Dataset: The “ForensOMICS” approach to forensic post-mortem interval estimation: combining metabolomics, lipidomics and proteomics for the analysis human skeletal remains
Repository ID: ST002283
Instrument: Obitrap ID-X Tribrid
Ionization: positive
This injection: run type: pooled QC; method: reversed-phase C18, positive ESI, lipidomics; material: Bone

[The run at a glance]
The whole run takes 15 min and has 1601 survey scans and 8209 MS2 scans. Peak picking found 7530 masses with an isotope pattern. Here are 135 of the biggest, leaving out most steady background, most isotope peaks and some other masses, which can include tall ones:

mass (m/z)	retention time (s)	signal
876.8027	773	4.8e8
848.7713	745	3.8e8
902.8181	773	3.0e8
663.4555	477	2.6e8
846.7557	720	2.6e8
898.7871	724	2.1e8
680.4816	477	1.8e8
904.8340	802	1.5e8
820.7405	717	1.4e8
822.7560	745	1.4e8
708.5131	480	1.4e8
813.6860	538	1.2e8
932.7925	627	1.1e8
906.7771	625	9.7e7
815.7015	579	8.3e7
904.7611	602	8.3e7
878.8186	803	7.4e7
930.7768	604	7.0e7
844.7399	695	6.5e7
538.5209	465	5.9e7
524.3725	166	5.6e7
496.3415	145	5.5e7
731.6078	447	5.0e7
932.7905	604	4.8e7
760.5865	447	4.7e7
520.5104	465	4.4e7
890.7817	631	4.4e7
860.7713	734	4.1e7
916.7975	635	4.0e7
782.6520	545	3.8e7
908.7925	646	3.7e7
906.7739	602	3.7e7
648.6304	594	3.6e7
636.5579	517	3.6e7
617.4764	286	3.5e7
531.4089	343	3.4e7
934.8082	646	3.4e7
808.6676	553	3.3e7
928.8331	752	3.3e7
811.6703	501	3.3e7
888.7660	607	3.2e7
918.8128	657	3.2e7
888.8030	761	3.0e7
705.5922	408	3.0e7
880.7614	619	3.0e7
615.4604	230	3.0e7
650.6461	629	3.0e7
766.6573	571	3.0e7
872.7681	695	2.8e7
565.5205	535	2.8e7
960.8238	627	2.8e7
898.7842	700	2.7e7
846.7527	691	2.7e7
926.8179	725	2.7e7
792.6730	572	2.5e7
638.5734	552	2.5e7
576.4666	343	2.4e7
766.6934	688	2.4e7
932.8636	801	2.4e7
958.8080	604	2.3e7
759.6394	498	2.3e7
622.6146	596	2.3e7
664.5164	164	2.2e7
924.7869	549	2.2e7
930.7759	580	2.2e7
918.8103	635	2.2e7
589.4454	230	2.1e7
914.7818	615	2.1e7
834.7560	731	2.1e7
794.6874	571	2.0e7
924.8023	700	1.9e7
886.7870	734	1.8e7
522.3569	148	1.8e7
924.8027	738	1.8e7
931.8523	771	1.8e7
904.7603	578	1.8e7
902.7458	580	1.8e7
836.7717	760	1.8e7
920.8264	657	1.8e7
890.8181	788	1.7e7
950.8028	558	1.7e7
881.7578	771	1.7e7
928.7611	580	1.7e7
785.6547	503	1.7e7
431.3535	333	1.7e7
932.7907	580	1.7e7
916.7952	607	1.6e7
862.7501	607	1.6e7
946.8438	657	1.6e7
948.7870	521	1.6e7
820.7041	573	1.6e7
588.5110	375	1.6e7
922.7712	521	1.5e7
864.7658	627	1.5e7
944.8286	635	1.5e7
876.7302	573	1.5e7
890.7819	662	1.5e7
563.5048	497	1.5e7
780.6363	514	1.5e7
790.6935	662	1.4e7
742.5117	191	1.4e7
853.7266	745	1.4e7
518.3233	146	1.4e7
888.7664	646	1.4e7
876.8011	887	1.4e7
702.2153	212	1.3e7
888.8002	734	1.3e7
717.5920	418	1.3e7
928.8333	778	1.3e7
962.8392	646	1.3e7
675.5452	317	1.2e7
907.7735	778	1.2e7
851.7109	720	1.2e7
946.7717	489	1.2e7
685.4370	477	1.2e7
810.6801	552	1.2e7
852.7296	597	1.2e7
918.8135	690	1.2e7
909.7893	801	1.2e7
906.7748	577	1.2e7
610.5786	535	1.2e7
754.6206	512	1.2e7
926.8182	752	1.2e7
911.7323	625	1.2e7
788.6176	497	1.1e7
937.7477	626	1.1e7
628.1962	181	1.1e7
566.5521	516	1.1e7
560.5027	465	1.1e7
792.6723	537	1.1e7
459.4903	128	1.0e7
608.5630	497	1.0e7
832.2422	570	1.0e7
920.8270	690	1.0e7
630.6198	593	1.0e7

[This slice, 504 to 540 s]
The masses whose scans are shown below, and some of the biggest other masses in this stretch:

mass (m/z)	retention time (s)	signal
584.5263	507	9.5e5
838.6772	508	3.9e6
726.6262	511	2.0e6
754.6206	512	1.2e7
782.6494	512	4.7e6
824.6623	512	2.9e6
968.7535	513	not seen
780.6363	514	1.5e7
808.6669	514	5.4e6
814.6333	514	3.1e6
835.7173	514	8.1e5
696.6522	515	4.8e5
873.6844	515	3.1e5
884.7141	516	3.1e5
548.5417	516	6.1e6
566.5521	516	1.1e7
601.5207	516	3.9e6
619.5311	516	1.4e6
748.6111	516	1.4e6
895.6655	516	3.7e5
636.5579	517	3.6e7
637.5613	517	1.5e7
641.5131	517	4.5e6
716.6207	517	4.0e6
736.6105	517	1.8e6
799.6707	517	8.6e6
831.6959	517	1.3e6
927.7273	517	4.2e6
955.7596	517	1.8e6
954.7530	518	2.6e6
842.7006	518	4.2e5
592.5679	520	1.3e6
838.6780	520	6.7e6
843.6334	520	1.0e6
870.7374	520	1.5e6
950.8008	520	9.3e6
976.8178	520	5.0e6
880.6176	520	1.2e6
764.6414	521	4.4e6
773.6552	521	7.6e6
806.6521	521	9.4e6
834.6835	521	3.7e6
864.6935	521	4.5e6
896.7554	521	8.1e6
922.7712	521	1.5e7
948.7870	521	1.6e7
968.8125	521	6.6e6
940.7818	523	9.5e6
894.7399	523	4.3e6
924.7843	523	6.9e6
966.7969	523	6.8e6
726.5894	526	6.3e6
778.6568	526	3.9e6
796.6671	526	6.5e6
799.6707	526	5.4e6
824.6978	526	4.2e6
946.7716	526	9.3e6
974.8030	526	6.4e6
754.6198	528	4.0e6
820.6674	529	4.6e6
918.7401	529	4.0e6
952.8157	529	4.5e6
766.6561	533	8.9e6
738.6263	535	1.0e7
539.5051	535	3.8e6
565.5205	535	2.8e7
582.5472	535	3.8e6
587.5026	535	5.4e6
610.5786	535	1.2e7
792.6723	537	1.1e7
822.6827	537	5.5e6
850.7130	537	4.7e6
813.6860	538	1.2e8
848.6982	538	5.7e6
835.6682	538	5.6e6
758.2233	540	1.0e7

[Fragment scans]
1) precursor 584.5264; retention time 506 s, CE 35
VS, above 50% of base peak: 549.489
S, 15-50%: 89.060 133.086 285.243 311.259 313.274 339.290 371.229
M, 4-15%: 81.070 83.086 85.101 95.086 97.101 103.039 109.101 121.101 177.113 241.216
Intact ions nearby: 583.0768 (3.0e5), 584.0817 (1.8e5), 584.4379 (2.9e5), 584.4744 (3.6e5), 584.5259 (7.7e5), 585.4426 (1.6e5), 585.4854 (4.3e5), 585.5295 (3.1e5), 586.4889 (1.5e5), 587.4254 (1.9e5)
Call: Ion C35H70NO5+, likely [M+NH4]+ of C35H66O5; structure open. (p = 0.92). Class: Glycerolipids.
Fragment ions: m/z 549.489 C35H65O4+; m/z 339.290 C21H39O3+; m/z 313.274 C19H37O3+; m/z 311.259 C19H35O3+; m/z 285.243 C17H33O3+; m/z 241.216 C15H29O2+; m/z 121.101 C9H13+; m/z 109.101 C8H13+; m/z 103.039 C4H7O3+; m/z 97.101 C7H13+; m/z 95.086 C7H11+; m/z 85.101 C6H13+; m/z 83.086 C6H11+; m/z 81.070 C6H9+

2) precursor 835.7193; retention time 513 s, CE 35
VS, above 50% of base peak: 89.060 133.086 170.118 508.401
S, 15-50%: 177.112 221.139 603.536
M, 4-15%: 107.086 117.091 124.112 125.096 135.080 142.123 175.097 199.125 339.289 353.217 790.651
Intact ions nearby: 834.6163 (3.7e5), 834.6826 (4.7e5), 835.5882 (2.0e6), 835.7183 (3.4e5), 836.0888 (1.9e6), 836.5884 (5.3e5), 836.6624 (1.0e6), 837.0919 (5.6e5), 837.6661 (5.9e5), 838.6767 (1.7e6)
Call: Tentative composition C50H95N2O7+. (p = 0.55) The spectrum may be mixed.
Fragment ions: m/z 603.536 C39H71O4+; m/z 508.401 C30H54NO5+; m/z 339.289 C21H39O3+; m/z 175.097 C8H15O4+; m/z 170.118 C9H16NO2+; m/z 142.123 C8H16NO+; m/z 135.080 C9H11O+; m/z 125.096 C8H13O+; m/z 124.112 C8H14N+; m/z 117.091 C6H13O2+; m/z 107.086 C8H11+

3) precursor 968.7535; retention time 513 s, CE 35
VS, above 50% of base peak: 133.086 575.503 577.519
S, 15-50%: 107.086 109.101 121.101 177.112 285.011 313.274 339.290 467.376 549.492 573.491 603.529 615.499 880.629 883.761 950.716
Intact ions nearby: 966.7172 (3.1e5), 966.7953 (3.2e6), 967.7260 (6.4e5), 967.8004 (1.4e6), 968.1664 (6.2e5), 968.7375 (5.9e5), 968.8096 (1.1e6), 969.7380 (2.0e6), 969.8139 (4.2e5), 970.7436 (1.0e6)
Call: Tentative composition C57H103NNaO9+. This ion alone may not settle the call. (p = 0.64).
Fragment ions: m/z 615.499 C39H67O5+; m/z 573.491 C38H64NNaO+•; m/z 549.492 C38H63NO+•; m/z 339.290 C21H39O3+; m/z 313.274 C19H37O3+; m/z 121.101 C9H13+; m/z 109.101 C8H13+; m/z 107.086 C8H11+

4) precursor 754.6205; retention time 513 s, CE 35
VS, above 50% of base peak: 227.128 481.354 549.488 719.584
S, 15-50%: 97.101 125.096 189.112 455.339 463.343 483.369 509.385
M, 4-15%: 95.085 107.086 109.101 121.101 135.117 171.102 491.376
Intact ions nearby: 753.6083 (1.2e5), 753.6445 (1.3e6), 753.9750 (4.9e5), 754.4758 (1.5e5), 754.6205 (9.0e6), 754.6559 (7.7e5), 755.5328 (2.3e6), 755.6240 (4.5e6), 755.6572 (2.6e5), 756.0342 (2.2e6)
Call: Tentative composition C44H84NO8+.
Fragment ions: m/z 719.584 C44H79O7+; m/z 549.488 C35H65O4+; m/z 509.385 C30H53O6+; m/z 483.369 C28H51O6+; m/z 481.354 C28H49O6+; m/z 455.339 C26H47O6+; m/z 227.128 C12H19O4+; m/z 189.112 C9H17O4+; m/z 171.102 C9H15O3+; m/z 135.117 C10H15+; m/z 125.096 C8H13O+; m/z 121.101 C9H13+; m/z 109.101 C8H13+; m/z 107.086 C8H11+; m/z 97.101 C7H13+; m/z 95.085 C7H11+

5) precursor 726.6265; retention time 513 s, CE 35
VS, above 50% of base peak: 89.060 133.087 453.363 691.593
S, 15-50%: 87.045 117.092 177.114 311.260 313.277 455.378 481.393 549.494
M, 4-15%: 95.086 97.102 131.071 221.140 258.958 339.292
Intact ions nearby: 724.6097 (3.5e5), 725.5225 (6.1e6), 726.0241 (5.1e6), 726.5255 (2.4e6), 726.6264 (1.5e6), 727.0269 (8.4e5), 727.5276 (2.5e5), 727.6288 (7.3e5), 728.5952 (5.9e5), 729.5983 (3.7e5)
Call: Tentative composition C43H84NO7+. The spectrum may be mixed.

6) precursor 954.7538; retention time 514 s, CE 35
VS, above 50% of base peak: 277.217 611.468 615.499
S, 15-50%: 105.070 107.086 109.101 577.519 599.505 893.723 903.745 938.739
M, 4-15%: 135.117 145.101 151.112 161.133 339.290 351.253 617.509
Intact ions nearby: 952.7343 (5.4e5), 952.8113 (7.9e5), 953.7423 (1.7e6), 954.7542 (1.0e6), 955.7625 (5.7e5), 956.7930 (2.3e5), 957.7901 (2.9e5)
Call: Fragments with one fitting formula: 161.133 C12H17+, 151.112 C10H15O+, 145.101 C11H13+, 135.117 C10H15+, 109.101 C8H13+, 107.086 C8H11+, 105.070 C8H9+.

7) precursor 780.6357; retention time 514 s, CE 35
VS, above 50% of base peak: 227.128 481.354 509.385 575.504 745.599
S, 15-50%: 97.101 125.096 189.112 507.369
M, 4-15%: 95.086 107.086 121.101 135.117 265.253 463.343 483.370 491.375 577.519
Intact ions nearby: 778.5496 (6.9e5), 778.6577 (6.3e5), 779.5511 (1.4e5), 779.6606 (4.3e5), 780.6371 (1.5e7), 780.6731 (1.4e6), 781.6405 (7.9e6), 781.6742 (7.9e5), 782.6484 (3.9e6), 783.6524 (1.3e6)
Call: Tentative composition C46H86NO8+.
Fragment ions: m/z 745.599 C46H81O7+; m/z 577.519 C37H69O4+; m/z 575.504 C37H67O4+; m/z 509.385 C30H53O6+; m/z 507.369 C30H51O6+; m/z 491.375 C30H51O5+; m/z 483.370 C28H51O6+; m/z 481.354 C28H49O6+; m/z 463.343 C28H47O5+; m/z 265.253 C18H33O+; m/z 227.128 C12H19O4+; m/z 189.112 C9H17O4+; m/z 135.117 C10H15+; m/z 125.096 C8H13O+; m/z 121.101 C9H13+; m/z 107.086 C8H11+; m/z 97.101 C7H13+; m/z 95.086 C7H11+

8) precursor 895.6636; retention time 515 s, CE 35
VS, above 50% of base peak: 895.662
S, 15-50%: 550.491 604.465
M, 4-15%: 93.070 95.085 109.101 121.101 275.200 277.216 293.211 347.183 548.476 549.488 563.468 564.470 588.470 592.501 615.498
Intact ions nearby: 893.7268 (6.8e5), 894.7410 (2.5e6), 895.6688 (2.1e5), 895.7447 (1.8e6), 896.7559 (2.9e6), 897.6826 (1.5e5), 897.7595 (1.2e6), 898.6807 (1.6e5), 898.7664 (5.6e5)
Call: Fragments with one fitting formula: 121.101 C9H13+, 109.101 C8H13+, 95.085 C7H11+, 93.070 C7H9+. The spectrum may be mixed.

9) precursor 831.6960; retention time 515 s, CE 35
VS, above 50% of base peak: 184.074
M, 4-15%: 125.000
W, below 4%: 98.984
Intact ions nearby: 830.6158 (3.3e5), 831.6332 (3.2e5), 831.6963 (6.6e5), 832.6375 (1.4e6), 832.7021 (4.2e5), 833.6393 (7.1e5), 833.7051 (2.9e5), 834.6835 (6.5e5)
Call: Ion C47H96N2O7P+, likely [M+H]+ of C47H95N2O7P; structure open. (p = 0.82).
Fragment ions: m/z 184.074 C5H15NO4P+; m/z 125.000 C2H6O4P+

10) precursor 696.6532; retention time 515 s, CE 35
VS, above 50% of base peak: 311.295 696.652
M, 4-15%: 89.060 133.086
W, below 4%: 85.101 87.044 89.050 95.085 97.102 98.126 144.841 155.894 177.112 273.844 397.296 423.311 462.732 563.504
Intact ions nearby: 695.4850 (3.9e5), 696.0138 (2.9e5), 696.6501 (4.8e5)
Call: Tentative composition C43H86NO5+. (p = 0.72).
Fragment ions: m/z 696.652 precursor; m/z 311.295 C20H39O2+
Ranked candidates: 2-hydroxyethyl-methyl-bis(2-octadecanoyloxyethyl)azanium, CCCCCCCCCCCCCCCCCC(=O)OCC[N+](C)(CCO)CCOC(=O)CCCCCCCCCCCCCCCCC as [M]+: 43%; CCCCCCCCCCCCCCCCCC(=O)OCCN(CCCO)CCOC(=O)CCCCCCCCCCCCCCCCC as [M+H]+: 5%; other: 52%

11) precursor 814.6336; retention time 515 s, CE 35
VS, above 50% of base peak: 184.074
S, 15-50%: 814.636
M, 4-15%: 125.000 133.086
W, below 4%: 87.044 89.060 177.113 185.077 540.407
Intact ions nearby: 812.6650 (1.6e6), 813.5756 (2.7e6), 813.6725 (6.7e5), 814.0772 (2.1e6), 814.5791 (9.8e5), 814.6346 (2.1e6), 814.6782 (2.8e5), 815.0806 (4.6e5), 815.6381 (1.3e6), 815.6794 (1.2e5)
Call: Ion C46H89NO8P+, likely [M+H]+ of C46H88NO8P; structure open. (p = 1.00). Class: Glycerophospholipids.
Fragment ions: m/z 814.636 precursor; m/z 184.074 C5H15NO4P+; m/z 125.000 C2H6O4P+

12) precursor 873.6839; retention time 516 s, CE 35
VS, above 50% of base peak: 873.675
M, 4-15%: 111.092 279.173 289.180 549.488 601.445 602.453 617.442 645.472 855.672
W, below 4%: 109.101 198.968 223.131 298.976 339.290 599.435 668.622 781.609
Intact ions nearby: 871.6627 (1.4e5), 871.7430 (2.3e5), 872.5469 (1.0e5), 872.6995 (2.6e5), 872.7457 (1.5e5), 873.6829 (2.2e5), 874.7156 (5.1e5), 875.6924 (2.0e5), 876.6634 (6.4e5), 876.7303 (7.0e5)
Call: Losses from the precursor: H2O to 855.672. Fragments with one fitting formula: 111.092 C6H11N2+, 109.101 C8H13+.

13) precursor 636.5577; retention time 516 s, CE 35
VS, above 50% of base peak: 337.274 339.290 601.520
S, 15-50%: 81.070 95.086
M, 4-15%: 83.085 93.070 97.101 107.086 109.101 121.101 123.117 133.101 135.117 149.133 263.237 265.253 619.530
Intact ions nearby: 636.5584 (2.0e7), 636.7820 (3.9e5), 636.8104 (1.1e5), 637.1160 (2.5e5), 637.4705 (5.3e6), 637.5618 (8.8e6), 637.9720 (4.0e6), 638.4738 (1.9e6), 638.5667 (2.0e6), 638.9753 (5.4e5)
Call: diacylglycerol; DG 18:1_18:2; C39H70O5; [M+NH4]+. Chain lengths come from the fragments; sn-positions and double-bond positions are open.
Fragment ions: m/z 619.530 C39H71O5+; m/z 601.520 C39H69O4+; m/z 339.290 C21H39O3+; m/z 337.274 C21H37O3+; m/z 265.253 C18H33O+; m/z 263.237 C18H31O+; m/z 149.133 C11H17+; m/z 135.117 C10H15+; m/z 123.117 C9H15+; m/z 121.101 C9H13+; m/z 109.101 C8H13+; m/z 107.086 C8H11+; m/z 97.101 C7H13+; m/z 95.086 C7H11+; m/z 93.070 C7H9+; m/z 83.085 C6H11+; m/z 81.070 C6H9+

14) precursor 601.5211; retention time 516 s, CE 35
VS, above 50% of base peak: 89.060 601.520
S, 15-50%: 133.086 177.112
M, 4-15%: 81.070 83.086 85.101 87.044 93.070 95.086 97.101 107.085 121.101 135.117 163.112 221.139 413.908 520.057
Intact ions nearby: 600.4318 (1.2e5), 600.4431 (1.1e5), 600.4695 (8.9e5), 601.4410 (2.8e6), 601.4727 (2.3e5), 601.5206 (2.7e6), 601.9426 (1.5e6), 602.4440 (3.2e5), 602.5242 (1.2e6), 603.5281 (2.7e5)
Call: Appears at about the same time as scan 13, whose fragments include this mass, so it may be a piece broken off in the ion source. From this scan alone: Tentative composition C39H69O4+. The spectrum may be mixed.
Fragment ions: m/z 601.520 precursor; m/z 163.112 C11H15O+; m/z 135.117 C10H15+; m/z 121.101 C9H13+; m/z 107.085 C8H11+; m/z 97.101 C7H13+; m/z 95.086 C7H11+; m/z 93.070 C7H9+; m/z 87.044 C4H7O2+; m/z 85.101 C6H13+; m/z 83.086 C6H11+; m/z 81.070 C6H9+

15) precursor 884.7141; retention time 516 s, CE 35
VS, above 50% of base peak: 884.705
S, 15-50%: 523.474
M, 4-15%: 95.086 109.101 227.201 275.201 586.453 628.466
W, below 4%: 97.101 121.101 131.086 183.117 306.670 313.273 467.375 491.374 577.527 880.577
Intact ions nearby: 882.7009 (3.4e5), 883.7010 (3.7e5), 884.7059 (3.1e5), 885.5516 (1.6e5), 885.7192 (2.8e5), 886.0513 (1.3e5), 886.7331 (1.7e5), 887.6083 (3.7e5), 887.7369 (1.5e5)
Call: Fragments with one fitting formula: 131.086 C10H11+, 121.101 C9H13+, 109.101 C8H13+, 97.101 C7H13+, 95.086 C7H11+.

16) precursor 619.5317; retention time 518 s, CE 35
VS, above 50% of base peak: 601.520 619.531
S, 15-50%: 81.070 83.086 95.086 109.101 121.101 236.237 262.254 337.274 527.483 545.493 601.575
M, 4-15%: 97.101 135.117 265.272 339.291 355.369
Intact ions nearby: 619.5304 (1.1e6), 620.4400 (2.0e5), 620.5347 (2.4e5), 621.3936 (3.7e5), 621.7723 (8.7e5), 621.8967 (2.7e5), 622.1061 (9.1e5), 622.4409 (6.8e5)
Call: Comes out with scan 13, and the two masses fit one molecule, C39H70O5, as [M+NH4]+ there and [M+H]+ here. That would make the ion C39H71O5+.
Fragment ions: m/z 619.531 precursor; m/z 601.520 C39H69O4+; m/z 545.493 C36H65O3+; m/z 527.483 C36H63O2+; m/z 339.291 C21H39O3+; m/z 337.274 C21H37O3+; m/z 135.117 C10H15+; m/z 121.101 C9H13+; m/z 109.101 C8H13+; m/z 97.101 C7H13+; m/z 95.086 C7H11+; m/z 83.086 C6H11+; m/z 81.070 C6H9+

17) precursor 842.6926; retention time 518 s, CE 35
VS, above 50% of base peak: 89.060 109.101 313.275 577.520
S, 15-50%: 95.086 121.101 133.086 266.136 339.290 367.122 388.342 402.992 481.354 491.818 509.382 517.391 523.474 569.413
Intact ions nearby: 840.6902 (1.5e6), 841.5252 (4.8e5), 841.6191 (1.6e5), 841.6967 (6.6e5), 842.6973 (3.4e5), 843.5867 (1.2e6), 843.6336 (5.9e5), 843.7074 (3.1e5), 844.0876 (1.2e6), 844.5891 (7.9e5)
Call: Fragments with one fitting formula: 121.101 C9H13+, 109.101 C8H13+, 95.086 C7H11+, 89.060 C4H9O2+.

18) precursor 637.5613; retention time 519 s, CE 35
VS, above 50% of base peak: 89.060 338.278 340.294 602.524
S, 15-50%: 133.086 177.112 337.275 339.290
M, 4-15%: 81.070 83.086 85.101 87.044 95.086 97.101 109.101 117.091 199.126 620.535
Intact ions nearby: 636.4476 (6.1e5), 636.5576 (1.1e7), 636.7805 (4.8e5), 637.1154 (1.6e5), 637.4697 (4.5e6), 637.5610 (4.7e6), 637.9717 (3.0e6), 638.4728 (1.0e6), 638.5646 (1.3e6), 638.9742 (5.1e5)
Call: Tentative composition C39H74NO5+. (p = 0.87) Class: Glycerolipids. The selected precursor is its M+1 isotope peak. The spectrum may be mixed.

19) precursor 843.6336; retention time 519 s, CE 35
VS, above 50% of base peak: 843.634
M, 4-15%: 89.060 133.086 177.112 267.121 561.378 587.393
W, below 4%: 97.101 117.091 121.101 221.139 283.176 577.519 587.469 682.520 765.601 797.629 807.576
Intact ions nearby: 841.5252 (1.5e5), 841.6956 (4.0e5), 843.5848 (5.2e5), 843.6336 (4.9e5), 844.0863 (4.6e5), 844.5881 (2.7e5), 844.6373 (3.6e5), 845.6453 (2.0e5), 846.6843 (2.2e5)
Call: Tentative composition C49H88NaO9+. The spectrum may be mixed.
Fragment ions: m/z 843.634 precursor; m/z 797.629 C48H86NaO7+; m/z 587.469 C37H63O5+; m/z 587.393 C33H56NaO7+; m/z 283.176 C12H27O7+; m/z 267.121 C12H20NaO5+; m/z 121.101 C9H13+; m/z 117.091 C6H13O2+; m/z 97.101 C7H13+

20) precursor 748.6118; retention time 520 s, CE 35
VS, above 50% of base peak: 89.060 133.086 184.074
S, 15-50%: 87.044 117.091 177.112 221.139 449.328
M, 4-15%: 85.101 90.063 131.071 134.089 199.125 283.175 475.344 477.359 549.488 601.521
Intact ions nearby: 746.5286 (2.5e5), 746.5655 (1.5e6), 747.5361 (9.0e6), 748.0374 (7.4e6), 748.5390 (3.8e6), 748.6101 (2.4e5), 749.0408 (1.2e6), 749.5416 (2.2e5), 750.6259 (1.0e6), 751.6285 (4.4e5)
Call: Fragments with one fitting formula: 131.071 C6H11O3+, 117.091 C6H13O2+, 89.060 C4H9O2+, 87.044 C4H7O2+, 85.101 C6H13+. The spectrum may be mixed.

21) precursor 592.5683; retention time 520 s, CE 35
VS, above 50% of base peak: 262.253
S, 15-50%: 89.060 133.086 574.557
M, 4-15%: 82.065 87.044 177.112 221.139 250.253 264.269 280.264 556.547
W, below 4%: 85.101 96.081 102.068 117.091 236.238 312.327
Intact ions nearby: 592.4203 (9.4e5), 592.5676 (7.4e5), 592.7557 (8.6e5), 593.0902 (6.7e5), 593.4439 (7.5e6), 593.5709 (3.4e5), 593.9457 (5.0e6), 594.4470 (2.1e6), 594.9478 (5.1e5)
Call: A weak lead: Cer 38:2;O2, C38H73NO3, [M+H]+. (p = 0.69) The spectrum may be mixed.
Fragment ions: m/z 574.557 C38H72NO2+; m/z 556.547 C38H70NO+; m/z 280.264 C18H34NO+; m/z 264.269 C18H34N+; m/z 262.253 C18H32N+; m/z 250.253 C17H32N+; m/z 87.044 C4H7O2+; m/z 82.065 C5H8N+

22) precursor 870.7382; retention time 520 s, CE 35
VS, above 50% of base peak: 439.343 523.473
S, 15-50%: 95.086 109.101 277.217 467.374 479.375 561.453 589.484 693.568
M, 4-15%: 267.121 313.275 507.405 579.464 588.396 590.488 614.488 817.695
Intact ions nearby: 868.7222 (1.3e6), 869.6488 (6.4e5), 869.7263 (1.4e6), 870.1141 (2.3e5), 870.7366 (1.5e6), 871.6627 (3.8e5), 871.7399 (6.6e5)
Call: Fragments with one fitting formula: 109.101 C8H13+, 95.086 C7H11+.

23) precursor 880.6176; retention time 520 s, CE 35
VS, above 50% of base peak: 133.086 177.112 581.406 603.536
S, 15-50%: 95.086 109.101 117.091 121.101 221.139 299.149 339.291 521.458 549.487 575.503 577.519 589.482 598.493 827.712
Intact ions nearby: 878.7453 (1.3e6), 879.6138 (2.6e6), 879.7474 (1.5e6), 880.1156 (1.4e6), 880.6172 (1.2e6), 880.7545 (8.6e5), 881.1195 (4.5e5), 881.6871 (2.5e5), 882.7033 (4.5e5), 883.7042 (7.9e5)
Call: Fragments with one fitting formula: 121.101 C9H13+, 117.091 C6H13O2+, 109.101 C8H13+, 95.086 C7H11+. The spectrum may be mixed.

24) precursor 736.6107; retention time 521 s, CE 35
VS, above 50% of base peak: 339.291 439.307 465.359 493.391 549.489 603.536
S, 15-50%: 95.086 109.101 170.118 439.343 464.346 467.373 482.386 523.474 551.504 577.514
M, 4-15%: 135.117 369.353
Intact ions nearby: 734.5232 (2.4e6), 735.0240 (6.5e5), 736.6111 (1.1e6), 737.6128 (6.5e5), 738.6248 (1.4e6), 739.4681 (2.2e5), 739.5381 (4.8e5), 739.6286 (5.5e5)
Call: Tentative composition C44H82NO7+. (p = 0.75).
Fragment ions: m/z 603.536 C39H71O4+; m/z 551.504 C35H67O4+; m/z 549.489 C35H65O4+; m/z 523.474 C33H63O4+; m/z 493.391 C30H53O5+; m/z 482.386 C28H52NO5+; m/z 467.373 C28H51O5+; m/z 465.359 C28H49O5+; m/z 439.343 C26H47O5+; m/z 439.307 C25H43O6+; m/z 369.353 C27H45+; m/z 339.291 C21H39O3+; m/z 170.118 C9H16NO2+; m/z 135.117 C10H15+; m/z 109.101 C8H13+; m/z 95.086 C7H11+

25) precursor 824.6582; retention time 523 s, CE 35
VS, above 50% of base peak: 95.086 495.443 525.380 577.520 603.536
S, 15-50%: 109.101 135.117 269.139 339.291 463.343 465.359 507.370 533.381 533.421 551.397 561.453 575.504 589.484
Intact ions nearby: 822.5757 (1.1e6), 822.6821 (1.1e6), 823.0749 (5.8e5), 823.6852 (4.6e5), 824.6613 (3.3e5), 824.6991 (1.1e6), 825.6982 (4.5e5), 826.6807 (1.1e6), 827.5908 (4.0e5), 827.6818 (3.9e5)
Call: Fragments with one fitting formula: 135.117 C10H15+, 109.101 C8H13+, 95.086 C7H11+. The spectrum may be mixed.

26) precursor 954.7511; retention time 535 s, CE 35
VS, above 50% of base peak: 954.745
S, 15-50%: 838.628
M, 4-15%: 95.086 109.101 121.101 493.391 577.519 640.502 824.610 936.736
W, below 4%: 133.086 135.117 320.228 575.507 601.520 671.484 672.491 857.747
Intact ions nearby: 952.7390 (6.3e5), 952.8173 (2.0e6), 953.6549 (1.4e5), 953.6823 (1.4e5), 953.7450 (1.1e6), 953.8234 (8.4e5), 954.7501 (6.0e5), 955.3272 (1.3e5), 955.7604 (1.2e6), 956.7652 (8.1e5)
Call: Losses from the precursor: H2O to 936.736. Fragments with one fitting formula: 135.117 C10H15+, 121.101 C9H13+, 109.101 C8H13+, 95.086 C7H11+.

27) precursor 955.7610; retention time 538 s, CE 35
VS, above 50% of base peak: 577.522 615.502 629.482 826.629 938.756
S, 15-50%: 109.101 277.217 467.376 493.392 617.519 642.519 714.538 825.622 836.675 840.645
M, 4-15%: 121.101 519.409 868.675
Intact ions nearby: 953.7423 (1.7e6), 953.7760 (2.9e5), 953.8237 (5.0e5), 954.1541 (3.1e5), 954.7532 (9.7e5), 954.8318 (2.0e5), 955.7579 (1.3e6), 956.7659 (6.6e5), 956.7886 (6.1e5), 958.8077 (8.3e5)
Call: Tentative composition C57H104NaO9+.
Fragment ions: m/z 938.756 C57H103NaO8+•; m/z 868.675 C52H93NaO8+•; m/z 840.645 C50H89NaO8+•; m/z 826.629 C49H87NaO8+•; m/z 825.622 C49H86NaO8+; m/z 714.538 C42H75NaO7+•; m/z 642.519 C39H71NaO5+•; m/z 577.522 C37H69O4+; m/z 277.217 C18H29O2+; m/z 121.101 C9H13+; m/z 109.101 C8H13+

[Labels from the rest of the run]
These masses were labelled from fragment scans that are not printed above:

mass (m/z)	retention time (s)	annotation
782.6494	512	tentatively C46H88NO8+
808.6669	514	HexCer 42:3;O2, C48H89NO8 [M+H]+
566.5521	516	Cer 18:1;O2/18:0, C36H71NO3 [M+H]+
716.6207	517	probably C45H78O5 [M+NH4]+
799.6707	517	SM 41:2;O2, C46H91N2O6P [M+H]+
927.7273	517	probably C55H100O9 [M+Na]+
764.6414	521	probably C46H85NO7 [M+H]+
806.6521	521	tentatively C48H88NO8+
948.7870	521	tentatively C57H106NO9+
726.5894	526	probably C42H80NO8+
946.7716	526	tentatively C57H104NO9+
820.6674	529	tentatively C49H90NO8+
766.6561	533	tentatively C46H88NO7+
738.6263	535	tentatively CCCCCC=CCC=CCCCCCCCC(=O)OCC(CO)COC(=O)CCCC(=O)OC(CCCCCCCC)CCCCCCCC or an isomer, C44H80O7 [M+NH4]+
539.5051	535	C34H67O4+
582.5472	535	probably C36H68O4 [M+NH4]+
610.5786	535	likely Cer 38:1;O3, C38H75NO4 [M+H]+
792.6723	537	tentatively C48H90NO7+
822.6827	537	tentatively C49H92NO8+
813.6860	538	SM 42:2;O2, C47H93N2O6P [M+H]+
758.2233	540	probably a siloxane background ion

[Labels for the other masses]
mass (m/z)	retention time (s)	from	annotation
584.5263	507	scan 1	probably C35H66O5 [M+NH4]+
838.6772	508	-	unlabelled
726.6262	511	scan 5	tentatively C43H84NO7+ (the spectrum may be mixed)
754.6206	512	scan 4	tentatively C44H84NO8+
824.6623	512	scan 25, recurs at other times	unlabelled (perhaps background, or a peak's tail)
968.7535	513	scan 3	tentatively C57H103NNaO9+ (not in the survey scan, so doubtful)
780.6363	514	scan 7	tentatively C46H86NO8+
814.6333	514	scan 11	probably C46H88NO8P [M+H]+
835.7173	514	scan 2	tentatively C50H95N2O7+ (the spectrum may be mixed)
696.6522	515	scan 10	tentatively C43H86NO5+
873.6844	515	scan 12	unlabelled
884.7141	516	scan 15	unlabelled
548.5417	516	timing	probably [M+H-H2O]+ of the molecule that gives 566.5521 (Cer 18:1;O2/18:0)
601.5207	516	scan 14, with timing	C39H69O4+, probably an in-source fragment of the molecule that gives 636.5579 (DG 18:1_18:2)
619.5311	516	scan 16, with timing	probably [M+H]+ of the molecule that gives 636.5579 (DG 18:1_18:2)
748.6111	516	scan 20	unlabelled
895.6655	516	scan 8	unlabelled
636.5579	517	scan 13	DG 18:1_18:2, C39H70O5 [M+NH4]+
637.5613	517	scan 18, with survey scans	probably an isotope peak of 636.5579
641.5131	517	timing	probably [M+Na]+ of the molecule that gives 636.5579 (DG 18:1_18:2)
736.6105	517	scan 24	tentatively C44H82NO7+
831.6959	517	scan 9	probably C47H95N2O7P [M+H]+
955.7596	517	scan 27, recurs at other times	tentatively C57H104NaO9+ (perhaps background, or a peak's tail)
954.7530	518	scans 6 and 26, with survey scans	probably an isotope peak of 953.7431
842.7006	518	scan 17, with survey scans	probably an isotope peak of 840.6904
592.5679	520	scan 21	tentatively Cer 38:2;O2, C38H73NO3 [M+H]+ (the spectrum may be mixed)
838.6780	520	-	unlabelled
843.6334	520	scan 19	tentatively C49H88NaO9+ (the spectrum may be mixed)
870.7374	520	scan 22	unlabelled
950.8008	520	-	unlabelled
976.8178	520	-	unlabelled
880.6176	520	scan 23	unlabelled
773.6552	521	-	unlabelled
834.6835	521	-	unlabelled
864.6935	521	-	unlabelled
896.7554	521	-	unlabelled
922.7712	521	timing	probably [M+NH4]+ of the molecule that gives 927.7273 (C55H100O9)
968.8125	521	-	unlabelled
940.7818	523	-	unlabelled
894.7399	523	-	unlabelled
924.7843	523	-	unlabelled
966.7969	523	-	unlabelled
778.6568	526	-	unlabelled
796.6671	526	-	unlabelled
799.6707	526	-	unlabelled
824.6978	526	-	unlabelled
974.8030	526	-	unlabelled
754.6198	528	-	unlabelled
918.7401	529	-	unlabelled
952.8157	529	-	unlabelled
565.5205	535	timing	probably [M+H]+ of the molecule that gives 582.5472 (C36H68O4)
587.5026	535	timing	probably [M+Na]+ of the molecule that gives 582.5472 (C36H68O4)
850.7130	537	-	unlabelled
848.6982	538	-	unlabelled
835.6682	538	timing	probably [M+Na]+ of the molecule that gives 813.6860 (SM 42:2;O2)

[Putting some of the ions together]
- At 516 s, 2 masses probably come from one molecule, Cer 18:1;O2/18:0 (C36H71NO3): 566.5521 [M+H]+ and 548.5417 [M+H-H2O]+.
- At 517 s, 4 masses probably come from one molecule, DG 18:1_18:2 (C39H70O5): 636.5579 [M+NH4]+, 619.5311 [M+H]+, 641.5131 [M+Na]+ and 601.5207 fragment.
- At 517 s, 2 masses probably come from one molecule, C55H100O9: 927.7273 [M+Na]+ and 922.7712 [M+NH4]+.
- At 535 s, 3 masses probably come from one molecule, C36H68O4: 582.5472 [M+NH4]+, 565.5205 [M+H]+ and 587.5026 [M+Na]+.
- At 538 s, 2 masses probably come from one molecule, SM 42:2;O2 (C47H93N2O6P): 813.6860 [M+H]+ and 835.6682 [M+Na]+.